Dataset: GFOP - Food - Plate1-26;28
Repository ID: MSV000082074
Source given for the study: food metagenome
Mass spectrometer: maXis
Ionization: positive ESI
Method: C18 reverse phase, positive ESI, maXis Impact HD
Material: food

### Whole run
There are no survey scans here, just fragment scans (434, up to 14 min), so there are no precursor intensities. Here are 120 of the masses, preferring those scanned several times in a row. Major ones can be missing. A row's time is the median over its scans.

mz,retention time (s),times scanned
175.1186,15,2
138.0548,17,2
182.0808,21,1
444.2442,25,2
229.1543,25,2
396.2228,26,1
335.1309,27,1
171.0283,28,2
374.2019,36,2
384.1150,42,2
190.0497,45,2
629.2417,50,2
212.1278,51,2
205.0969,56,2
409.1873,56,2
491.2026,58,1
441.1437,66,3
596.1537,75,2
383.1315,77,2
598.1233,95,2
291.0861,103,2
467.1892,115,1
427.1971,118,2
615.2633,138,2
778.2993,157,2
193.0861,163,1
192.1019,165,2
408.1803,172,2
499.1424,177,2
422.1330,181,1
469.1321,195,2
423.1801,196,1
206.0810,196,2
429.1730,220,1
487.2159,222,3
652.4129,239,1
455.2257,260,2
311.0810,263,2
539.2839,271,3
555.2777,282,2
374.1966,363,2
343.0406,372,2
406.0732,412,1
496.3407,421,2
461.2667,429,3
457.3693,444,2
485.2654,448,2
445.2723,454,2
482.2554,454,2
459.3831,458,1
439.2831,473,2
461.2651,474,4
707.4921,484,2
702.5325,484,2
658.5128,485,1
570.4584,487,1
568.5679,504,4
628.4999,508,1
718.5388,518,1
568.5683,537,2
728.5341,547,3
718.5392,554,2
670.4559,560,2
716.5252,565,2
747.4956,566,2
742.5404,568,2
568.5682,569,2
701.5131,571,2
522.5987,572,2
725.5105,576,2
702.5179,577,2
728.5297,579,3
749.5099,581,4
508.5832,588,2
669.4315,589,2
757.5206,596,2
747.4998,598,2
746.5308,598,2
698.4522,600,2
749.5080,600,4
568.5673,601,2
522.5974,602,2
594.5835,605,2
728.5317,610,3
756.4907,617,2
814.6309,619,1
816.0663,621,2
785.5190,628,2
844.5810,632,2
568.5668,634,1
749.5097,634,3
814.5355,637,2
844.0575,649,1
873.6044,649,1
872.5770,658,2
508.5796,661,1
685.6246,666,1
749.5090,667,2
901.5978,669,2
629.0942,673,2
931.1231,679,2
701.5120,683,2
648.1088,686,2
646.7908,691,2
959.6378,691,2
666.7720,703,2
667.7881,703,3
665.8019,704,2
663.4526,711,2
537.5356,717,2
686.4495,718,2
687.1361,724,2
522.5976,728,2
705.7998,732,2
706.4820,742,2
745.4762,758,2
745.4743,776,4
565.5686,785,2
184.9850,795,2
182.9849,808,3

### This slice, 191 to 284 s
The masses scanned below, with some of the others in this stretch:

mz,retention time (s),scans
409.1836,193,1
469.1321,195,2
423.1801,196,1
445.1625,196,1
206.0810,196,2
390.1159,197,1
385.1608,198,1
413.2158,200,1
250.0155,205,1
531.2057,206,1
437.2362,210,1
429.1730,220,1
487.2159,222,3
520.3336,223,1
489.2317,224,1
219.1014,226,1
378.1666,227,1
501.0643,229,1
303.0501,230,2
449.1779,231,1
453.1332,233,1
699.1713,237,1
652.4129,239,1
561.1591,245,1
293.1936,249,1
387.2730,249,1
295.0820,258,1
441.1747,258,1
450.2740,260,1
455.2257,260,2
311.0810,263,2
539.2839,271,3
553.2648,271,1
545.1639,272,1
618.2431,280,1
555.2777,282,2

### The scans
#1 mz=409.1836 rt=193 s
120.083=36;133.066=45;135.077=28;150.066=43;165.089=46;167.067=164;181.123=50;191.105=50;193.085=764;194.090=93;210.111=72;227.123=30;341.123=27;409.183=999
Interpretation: Likely formula C19H30O8 ([M+Na]+, ion C19H30NaO8+). A better scan would help confirm this. Confidence 0.70.
Candidates for C19H30O8 [M+Na]+, with the chance of each: CC1=C(O)C(=O)CC(C)(C)C1C=CC(C)OC1OC(CO)C(O)C(O)C1O (0.08); Citroside A, CC(=O)C=C=C1C(C)(C)CC(O)CC1(C)OC1OC(CO)C(O)C(O)C1O (0.04); something else (0.88)
Peak formulas, by exact mass: 133.066 C9H9O+; 165.089 C8H14NaO2+; 167.067 C7H12NaO3+; 181.123 C11H17O2+; 191.105 C10H16NaO2+; 193.085 C11H13O3+; 409.183 C19H30NaO8+ precursor

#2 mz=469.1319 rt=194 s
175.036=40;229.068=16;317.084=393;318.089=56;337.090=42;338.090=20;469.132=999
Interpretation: [M+Na]+ of C19H26O12; probably Gaultherin, COC(=O)c1ccccc1OC1OC(COC2OCC(O)C(O)C2O)C(O)C(O)C1O or a near isomer. Confidence 0.88. Class: Organooxygen compounds.
Candidates for C19H26O12 [M+Na]+, with the chance of each: Gaultherin, COC(=O)c1ccccc1OC1OC(COC2OCC(O)C(O)C2O)C(O)C(O)C1O (0.40); something else (0.60)
Peak formulas, by exact mass: 175.036 C8H8NaO3+; 229.068 C8H14NaO6+; 317.084 C11H18NaO9+; 337.090 C14H18NaO8+; 469.132 C19H26NaO12+ precursor

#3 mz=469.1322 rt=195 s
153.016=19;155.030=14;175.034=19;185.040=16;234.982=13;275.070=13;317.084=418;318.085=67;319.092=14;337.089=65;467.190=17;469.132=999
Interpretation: [M+Na]+ of C19H26O12; probably Gaultherin, COC(=O)c1ccccc1OC1OC(COC2OCC(O)C(O)C2O)C(O)C(O)C1O or a near isomer. Confidence 0.87. Class: Organooxygen compounds.
Candidates for C19H26O12 [M+Na]+, with the chance of each: Gaultherin, COC(=O)c1ccccc1OC1OC(COC2OCC(O)C(O)C2O)C(O)C(O)C1O (0.40); something else (0.60)
Peak formulas, by exact mass: 153.016 C5H6NaO4+; 317.084 C11H18NaO9+; 337.089 C14H18NaO8+; 469.132 C19H26NaO12+ precursor

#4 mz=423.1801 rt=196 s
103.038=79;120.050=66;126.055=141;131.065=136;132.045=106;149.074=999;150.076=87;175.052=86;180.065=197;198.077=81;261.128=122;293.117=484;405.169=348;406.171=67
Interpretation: Likely formula C17H30N2O8S ([M+H]+, ion C17H31N2O8S+). Confidence 0.96.
Candidates for C17H30N2O8S [M+H]+, with the chance of each: CC(C)(CO)C(O)C(=O)NCCC(=O)NCCSC(=O)CC(O)CCC(=O)O (0.11); CC(O)(CC(=O)O)CC(=O)SCCNC(=O)CCNC(=O)C(O)C(C)(C)CO (in silico) (0.05); something else (0.84)
Peak formulas, by exact mass: 103.038 C4H7O3+; 126.055 C6H8NO2+; 132.045 C8H6NO+; 149.074 C5H13N2OS+; 180.065 C9H10NO3+; 198.077 C9H12NO4+; 261.128 C11H21N2O3S+; 293.117 C11H21N2O5S+; 405.169 C17H29N2O7S+ loss of H2O

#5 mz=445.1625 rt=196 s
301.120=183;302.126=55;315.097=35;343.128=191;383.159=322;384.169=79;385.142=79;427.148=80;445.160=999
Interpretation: Comes out with scan 4, and together they fit one molecule, C17H30N2O8S, as [M+H]+ there and [M+Na]+ here. That would make the ion C17H30N2NaO8S+.
Peak formulas, by exact mass: 302.126 C10H24NO7S+; 383.159 C16H28N2NaO5S+ loss of CH2O3; 385.142 C15H26N2NaO6S+ loss of C2H4O2; 445.160 C17H30N2NaO8S+ precursor

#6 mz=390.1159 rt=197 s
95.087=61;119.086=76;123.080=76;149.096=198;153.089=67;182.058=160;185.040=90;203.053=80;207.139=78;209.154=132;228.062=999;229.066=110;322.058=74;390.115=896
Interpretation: Likely formula C17H21NO8 ([M+Na]+, ion C17H21NNaO8+). Confidence 0.85.
Candidates for C17H21NO8 [M+Na]+, with the chance of each: O=C(O)C(Cc1c[nH]c2ccccc12)OC1OC(CO)C(O)C(O)C1O (in silico) (0.15); something else (0.85)
Peak formulas, by exact mass: 119.086 C9H11+; 123.080 C8H11O+; 149.096 C10H13O+; 153.089 C7H14NaO2+; 182.058 C10H9NNaO+; 203.053 C6H12NaO6+; 207.139 C13H19O2+; 228.062 C11H11NNaO3+; 390.115 C17H21NNaO8+ precursor

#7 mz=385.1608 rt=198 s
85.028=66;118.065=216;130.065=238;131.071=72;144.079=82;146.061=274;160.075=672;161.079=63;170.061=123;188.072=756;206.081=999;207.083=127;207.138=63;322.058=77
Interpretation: Elutes with scan 6, and together they fit one molecule, C17H21NO8, as [M+Na]+ there and [M+NH4]+ here. That would make the ion C17H25N2O8+.
Candidates for C17H21NO8 [M+NH4]+, with the chance of each: O=C(O)C(Cc1c[nH]c2ccccc12)OC1OC(CO)C(O)C(O)C1O (in silico) (0.12); something else (0.88)
Peak formulas, by exact mass: 85.028 C4H5O2+; 118.065 C8H8N+; 130.065 C9H8N+; 146.061 C9H8NO+; 160.075 C10H10NO+; 170.061 C11H8NO+; 188.072 C11H10NO2+; 206.081 C11H12NO3+; 207.138 C13H19O2+

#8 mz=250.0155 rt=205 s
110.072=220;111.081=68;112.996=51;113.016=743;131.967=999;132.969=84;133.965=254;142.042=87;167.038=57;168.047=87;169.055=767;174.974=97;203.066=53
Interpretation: [M+H]+ of Clothianidin (C6H8ClN5O2S); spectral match. CN=C(NCc1cnc(Cl)s1)N[N+](=O)[O-] No standard was run, so an isomer is possible.
Peak formulas, by exact mass: 110.072 C5H8N3+; 131.967 C4H3ClNS+; 167.038 C6H7N4S+ loss of H2ClNO2; 169.055 C6H9N4S+ loss of ClNO2; 174.974 C5H4ClN2OS+ loss of CH5N3O

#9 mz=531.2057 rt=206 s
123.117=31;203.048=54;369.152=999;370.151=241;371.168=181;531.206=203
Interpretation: Likely formula C22H36O13 ([M+Na]+, ion C22H36NaO13+). Confidence 0.98.
Peak formulas, by exact mass: 369.152 C16H26NaO8+; 531.206 C22H36NaO13+ precursor

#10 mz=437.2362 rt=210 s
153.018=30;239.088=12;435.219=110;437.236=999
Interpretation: The ion is C18H38NaO10+. This ion alone may not settle the call.

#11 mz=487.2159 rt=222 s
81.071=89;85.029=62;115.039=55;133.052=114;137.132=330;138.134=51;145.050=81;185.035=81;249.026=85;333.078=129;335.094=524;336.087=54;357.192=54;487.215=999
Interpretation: Likely formula C21H36O11 ([M+Na]+, ion C21H36NaO11+). A better scan would help confirm this. Confidence 0.92.
Peak formulas, by exact mass: 85.029 C4H5O2+; 115.039 C5H7O3+; 137.132 C10H17+; 145.050 C6H9O4+; 249.026 C8H9O9+; 333.078 C11H18NaO10+; 335.094 C11H20NaO10+; 357.192 C18H29O7+; 487.215 C21H36NaO11+ precursor

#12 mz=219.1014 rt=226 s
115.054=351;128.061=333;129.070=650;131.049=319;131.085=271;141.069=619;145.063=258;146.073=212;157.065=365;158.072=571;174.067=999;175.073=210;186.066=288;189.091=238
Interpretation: The ion is C13H15O3+. Confidence 1.00.
Peak formulas, by exact mass: 115.054 C9H7+; 129.070 C10H9+ loss of C3H6O3; 131.049 C9H7O+ loss of C4H8O2; 131.085 C10H11+ loss of C3H4O3; 141.069 C11H9+ loss of C2H6O3; 146.073 C10H10O+•; 157.065 C11H9O+ loss of C2H6O2; 158.072 C11H10O+•; 174.067 C11H10O2+•; 189.091 C12H13O2+ loss of CH2O

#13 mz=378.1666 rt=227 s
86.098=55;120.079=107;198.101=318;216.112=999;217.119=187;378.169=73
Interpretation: Best ion formula, uncertain: C18H24N3O6+. Confidence 0.53.
Candidates for C18H23N3O6 [M+H]+, with the chance of each: Cc1cc(COC2OC(CO)C(O)C(O)C2O)nc(Nc2ccccc2)n1 (0.36); Cc1nc(Nc2ccccc2)nc(C)c1OC1OC(CO)C(O)C(O)C1O (0.03); something else (0.61)
Peak formulas, by exact mass: 198.101 C9H14N2O3+•; 216.112 C12H14N3O+; 378.169 C18H24N3O6+ precursor

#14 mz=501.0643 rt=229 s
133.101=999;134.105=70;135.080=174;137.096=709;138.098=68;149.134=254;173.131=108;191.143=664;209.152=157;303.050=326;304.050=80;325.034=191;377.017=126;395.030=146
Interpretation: [M+Na]+ of C21H18O13; a weak lead is Quercetin-3-O-glucuronide, O=C(O)C1OC(Oc2c(-c3ccc(O)c(O)c3)oc3cc(O)cc(O)c3c2=O)C(O)C(O)C1O or something close to it. A better scan would help confirm this. Confidence 0.58.
Candidates for C21H18O13 [M+Na]+, with the chance of each: Quercetin-3-O-glucuronide, O=C(O)C1OC(Oc2c(-c3ccc(O)c(O)c3)oc3cc(O)cc(O)c3c2=O)C(O)C(O)C1O (0.27); Hypolaetin 8-glucuronide, O=C(O)C1OC(Oc2c(O)cc(O)c3c(=O)cc(-c4ccc(O)c(O)c4)oc23)C(O)C(O)C1O (0.06); O=C(O)C1OC(Oc2cc3oc(-c4ccc(O)c(O)c4)cc(=O)c3c(O)c2O)C(O)C(O)C1O (0.05); something else (0.62)
Peak formulas, by exact mass: 133.101 C10H13+; 135.080 C9H11O+; 137.096 C9H13O+

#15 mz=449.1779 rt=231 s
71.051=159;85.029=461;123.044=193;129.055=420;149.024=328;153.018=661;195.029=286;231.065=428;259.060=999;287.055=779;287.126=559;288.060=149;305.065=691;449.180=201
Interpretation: Likely formula C21H30O9 ([M+Na]+, ion C21H30NaO9+). A better scan would help confirm this. Confidence 0.87.
Peak formulas, by exact mass: 85.029 C4H5O2+; 123.044 C7H7O2+; 129.055 C6H9O3+; 149.024 C8H5O3+; 153.018 C7H5O4+; 195.029 C9H7O5+; 231.065 C13H11O4+; 287.126 C15H20NaO4+; 305.065 C13H14NaO7+; 449.180 C21H30NaO9+ precursor

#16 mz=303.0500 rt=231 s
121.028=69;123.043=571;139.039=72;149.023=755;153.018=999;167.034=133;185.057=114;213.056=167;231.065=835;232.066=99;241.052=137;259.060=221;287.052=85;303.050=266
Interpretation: The ion is C15H11O7+. Confidence 1.00.
Peak formulas, by exact mass: 121.028 C7H5O2+; 123.043 C7H7O2+; 139.039 C7H7O3+; 149.023 C8H5O3+; 153.018 C7H5O4+; 167.034 C8H7O4+; 213.056 C13H9O3+ loss of C2H2O4; 231.065 C13H11O4+ loss of C2O3; 259.060 C14H11O5+ loss of CO2; 303.050 C15H11O7+ precursor

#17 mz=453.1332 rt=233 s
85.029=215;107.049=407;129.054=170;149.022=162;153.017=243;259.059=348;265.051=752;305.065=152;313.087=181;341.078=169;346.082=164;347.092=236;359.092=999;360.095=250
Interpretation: Likely formula C28H20O6 ([M+H]+, ion C28H21O6+). Confidence 0.94.
Candidates, with the chance of each: Oc1ccc(C2=Cc3cc(O)cc4c3C(c3cc(O)cc(O)c32)C(c2ccc(O)cc2)O4)cc1 as [M+H]+ (0.10); O=C1c2cccc3c2C(c2cc(O)cc(O)c2C1c1ccc(O)cc1)C(c1ccc(O)cc1)O3 as [M+H]+ (in silico) (0.05); Oc1ccc(C2=Cc3c(O)cc(O)cc3C3c4c(cc(O)cc42)OC3c2ccc(O)cc2)cc1 as [M+H]+ (0.05); Ampelopsin A, Oc1ccc(C2Oc3cc(O)cc4c3C2c2cc(O)cc(O)c2C(c2ccc(O)cc2)C4O)cc1 as [M+H-H2O]+ (0.03); something else (0.77)
Peak formulas, by exact mass: 85.029 C4H5O2+; 107.049 C7H7O+; 129.054 C6H9O3+; 149.022 C8H5O3+; 153.017 C7H5O4+; 259.059 C14H11O5+; 265.051 C16H9O4+; 313.087 C21H13O3+; 346.082 C21H14O5+•; 347.092 C21H15O5+; 359.092 C22H15O5+ loss of C6H6O

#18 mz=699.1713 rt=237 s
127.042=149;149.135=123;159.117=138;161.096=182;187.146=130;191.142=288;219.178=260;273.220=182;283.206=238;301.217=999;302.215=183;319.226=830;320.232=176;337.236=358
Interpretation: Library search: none. No formula scored well. By mass alone: 159.117 C12H15+.

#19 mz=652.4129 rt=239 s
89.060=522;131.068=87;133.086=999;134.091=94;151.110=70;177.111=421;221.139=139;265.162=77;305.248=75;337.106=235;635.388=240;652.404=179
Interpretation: Likely HO-PEG14-OH, OCCOCCOCCOCCOCCOCCOCCOCCOCCOCCOCCOCCOCCOCCO (C28H58O15, [M+NH4]+). Confidence 0.84. Class: Organooxygen compounds.
Candidates for C28H58O15 [M+NH4]+, with the chance of each: HO-PEG14-OH, OCCOCCOCCOCCOCCOCCOCCOCCOCCOCCOCCOCCOCCOCCO (0.84); something else (0.16)
Peak formulas, by exact mass: 89.060 C4H9O2+; 133.086 C6H13O3+; 221.139 C10H21O5+; 305.248 C20H33O2+; 635.388 C28H59O15+ loss of NH3; 652.404 C28H62NO15+ precursor

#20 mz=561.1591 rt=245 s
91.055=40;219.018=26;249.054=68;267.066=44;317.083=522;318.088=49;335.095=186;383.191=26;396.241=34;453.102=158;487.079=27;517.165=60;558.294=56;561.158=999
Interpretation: Likely formula C25H30O13 ([M+Na]+, ion C25H30NaO13+). Confidence 0.97.
Candidates for C25H30O13 [M+Na]+, with the chance of each: O=C(OCc1ccccc1)c1c(O)cccc1OC1OC(COC2OCC(O)C(O)C2O)C(O)C(O)C1O (in silico) (0.15); O=C(OCc1ccccc1)c1c(O)cccc1OC1OC(COC2OCC(O)(CO)C2O)C(O)C(O)C1O (0.08); something else (0.77)
Peak formulas, by exact mass: 91.055 C7H7+; 249.054 C16H9O3+; 267.066 C16H11O4+; 317.083 C11H18NaO9+; 517.165 C24H30NaO11+ loss of CO2; 561.158 C25H30NaO13+ precursor

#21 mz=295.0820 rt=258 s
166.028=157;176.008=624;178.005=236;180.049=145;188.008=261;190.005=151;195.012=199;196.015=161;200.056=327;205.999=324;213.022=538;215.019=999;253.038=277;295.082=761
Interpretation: [M+H]+ of C12H14ClF3N2O; best candidate, uncertain: Triflumizole F, CCCOCC(N)=Nc1ccc(Cl)cc1C(F)(F)F. Confidence 0.67.
Candidates for C12H14ClF3N2O [M+H]+, with the chance of each: Triflumizole F, CCCOCC(N)=Nc1ccc(Cl)cc1C(F)(F)F (0.67); CC(C)NCC(=O)Nc1ccc(Cl)cc1C(F)(F)F (0.05); something else (0.28)
Peak formulas, by exact mass: 166.028 C8H7ClN2+•; 196.015 C7H6ClF3N+ loss of C5H9NO; 205.999 C8H4ClF3N+ loss of C4H11NO; 295.082 C12H15ClF3N2O+ precursor

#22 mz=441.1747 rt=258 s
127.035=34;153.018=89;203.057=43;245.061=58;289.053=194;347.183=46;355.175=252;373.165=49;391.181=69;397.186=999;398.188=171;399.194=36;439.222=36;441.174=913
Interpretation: Likely formula C19H30O10 ([M+Na]+, ion C19H30NaO10+). Confidence 0.95.
Peak formulas, by exact mass: 153.018 C7H5O4+; 289.053 C9H14NaO9+; 355.175 C18H27O7+ loss of CH3NaO3; 397.186 C18H30NaO8+ loss of CO2; 441.174 C19H30NaO10+ precursor

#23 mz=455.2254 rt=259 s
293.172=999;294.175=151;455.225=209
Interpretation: Likely formula C21H36O9 ([M+Na]+, ion C21H36NaO9+). Confidence 0.94.
Candidates for C21H36O9 [M+Na]+, with the chance of each: Glucosyl (2E,6E,10x)-10,11-dihydroxy-2,6-farnesadienoate, CC(=CC(=O)OC1OC(CO)C(O)C(O)C1O)CCC=C(C)CCC(O)C(C)(C)O (0.16); something else (0.84)
Peak formulas, by exact mass: 293.172 C15H26NaO4+; 455.225 C21H36NaO9+ precursor

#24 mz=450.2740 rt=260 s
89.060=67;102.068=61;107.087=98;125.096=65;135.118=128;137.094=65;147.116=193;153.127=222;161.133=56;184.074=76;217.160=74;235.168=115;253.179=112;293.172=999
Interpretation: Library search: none. No formula scored well. By mass alone: 161.133 C12H17+, 147.116 C11H15+, 89.060 C4H9O2+.

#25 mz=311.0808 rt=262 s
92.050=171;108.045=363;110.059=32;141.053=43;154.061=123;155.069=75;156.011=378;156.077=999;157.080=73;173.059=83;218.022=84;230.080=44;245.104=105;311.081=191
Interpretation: Likely Sulfadimethoxine, COc1cc(NS(=O)(=O)c2ccc(N)cc2)nc(OC)n1 (C12H14N4O4S, [M+H]+). Confidence 0.79. Class: Benzene and substituted derivatives.
Candidates for C12H14N4O4S [M+H]+, with the chance of each: Sulfadimethoxine, COc1cc(NS(=O)(=O)c2ccc(N)cc2)nc(OC)n1 (0.79); sulphamoprine, COc1cc(OC)nc(NS(=O)(=O)c2ccc(N)cc2)n1 (0.09); Sulfadoxine, COc1ncnc(NS(=O)(=O)c2ccc(N)cc2)c1OC (0.05); something else (0.07)
Peak formulas, by exact mass: 92.050 C6H6N+; 108.045 C6H6NO+; 154.061 C6H8N3O2+; 156.011 C6H6NO2S+; 156.077 C6H10N3O2+; 218.022 C6H8N3O4S+ loss of C6H7N; 245.104 C12H13N4O2+ loss of H2O2S; 311.081 C12H15N4O4S+ precursor

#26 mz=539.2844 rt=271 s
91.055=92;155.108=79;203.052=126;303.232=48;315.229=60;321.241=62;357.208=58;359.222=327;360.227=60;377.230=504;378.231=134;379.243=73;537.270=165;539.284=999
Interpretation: Best ion formula, uncertain: C26H44NaO10+. Confidence 0.54.
Peak formulas, by exact mass: 91.055 C7H7+; 203.052 C6H12NaO6+; 315.229 C19H32NaO2+; 359.222 C20H32NaO4+; 377.230 C20H34NaO5+; 379.243 C20H36NaO5+; 539.284 C26H44NaO10+ precursor

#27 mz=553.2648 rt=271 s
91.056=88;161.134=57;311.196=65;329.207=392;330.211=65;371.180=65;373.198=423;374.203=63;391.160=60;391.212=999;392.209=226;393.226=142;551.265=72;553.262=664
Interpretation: Likely formula C26H42O11 ([M+Na]+, ion C26H42NaO11+). Confidence 0.93.
Peak formulas, by exact mass: 311.196 C19H28NaO2+; 329.207 C19H30NaO3+; 373.198 C20H30NaO5+; 391.160 C17H27O10+; 553.262 C26H42NaO11+ precursor

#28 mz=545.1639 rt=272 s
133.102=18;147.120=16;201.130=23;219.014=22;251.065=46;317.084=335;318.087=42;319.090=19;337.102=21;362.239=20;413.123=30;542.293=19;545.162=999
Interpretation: Likely formula C25H30O12 ([M+Na]+, ion C25H30NaO12+). Confidence 0.95.
Peak formulas, by exact mass: 133.102 C10H13+; 219.014 C7H7O8+; 317.084 C11H18NaO9+; 545.162 C25H30NaO12+ precursor

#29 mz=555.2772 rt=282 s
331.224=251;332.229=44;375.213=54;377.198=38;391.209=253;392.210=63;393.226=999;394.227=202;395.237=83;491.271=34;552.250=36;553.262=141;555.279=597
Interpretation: Best ion formula, uncertain: C26H44NaO11+. Confidence 0.62.
Peak formulas, by exact mass: 331.224 C19H32NaO3+; 375.213 C20H32NaO5+; 391.209 C20H32NaO6+; 393.226 C20H34NaO6+; 555.279 C26H44NaO11+ precursor

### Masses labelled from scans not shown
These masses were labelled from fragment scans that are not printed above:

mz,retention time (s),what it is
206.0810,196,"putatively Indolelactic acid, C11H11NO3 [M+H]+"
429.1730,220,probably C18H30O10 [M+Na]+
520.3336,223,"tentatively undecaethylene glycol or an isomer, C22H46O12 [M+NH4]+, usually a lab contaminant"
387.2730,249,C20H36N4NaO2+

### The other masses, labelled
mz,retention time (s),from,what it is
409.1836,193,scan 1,probably C19H30O8 [M+Na]+
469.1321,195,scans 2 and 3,"likely Gaultherin or an isomer, C19H26O12 [M+Na]+"
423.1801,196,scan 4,probably C17H30N2O8S [M+H]+
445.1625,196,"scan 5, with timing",probably [M+Na]+ of the molecule that gives 423.1801 (C17H30N2O8S)
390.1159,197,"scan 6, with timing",probably [M+Na]+ of the molecule that gives 385.1608 (C17H21NO8)
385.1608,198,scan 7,probably C17H21NO8 [M+NH4]+
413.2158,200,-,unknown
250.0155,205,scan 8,"putatively Clothianidin, C6H8ClN5O2S [M+H]+"
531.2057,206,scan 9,probably C22H36O13 [M+Na]+
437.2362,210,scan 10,probably C18H38NaO10+
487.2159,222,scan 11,probably C21H36O11 [M+Na]+
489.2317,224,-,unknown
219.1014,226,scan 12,C13H15O3+
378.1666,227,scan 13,tentatively C18H24N3O6+
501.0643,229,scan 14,"tentatively Quercetin-3-O-glucuronide or an isomer, C21H18O13 [M+Na]+"
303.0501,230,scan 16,C15H11O7+
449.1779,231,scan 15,probably C21H30O9 [M+Na]+
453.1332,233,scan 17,probably C28H20O6 [M+H]+
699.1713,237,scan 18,unknown
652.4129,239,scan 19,"likely HO-PEG14-OH, C28H58O15 [M+NH4]+, usually a lab contaminant"
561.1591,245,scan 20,probably C25H30O13 [M+Na]+
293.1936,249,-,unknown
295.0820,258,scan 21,"tentatively Triflumizole F, C12H14ClF3N2O [M+H]+"
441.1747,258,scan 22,probably C19H30O10 [M+Na]+
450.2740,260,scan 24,unknown
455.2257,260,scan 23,probably C21H36O9 [M+Na]+
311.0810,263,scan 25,"likely Sulfadimethoxine, C12H14N4O4S [M+H]+, often an added standard"
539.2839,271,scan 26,tentatively C26H44NaO10+
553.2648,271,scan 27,probably C26H42O11 [M+Na]+
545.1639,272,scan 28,probably C25H30O12 [M+Na]+
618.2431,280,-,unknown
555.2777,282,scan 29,tentatively C26H44NaO11+

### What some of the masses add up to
- At 196 s, 2 masses probably come from one molecule, C17H30N2O8S: 423.1801 [M+H]+ and 445.1625 [M+Na]+.
- At 198 s, 2 masses probably come from one molecule, C17H21NO8: 385.1608 [M+NH4]+ and 390.1159 [M+Na]+.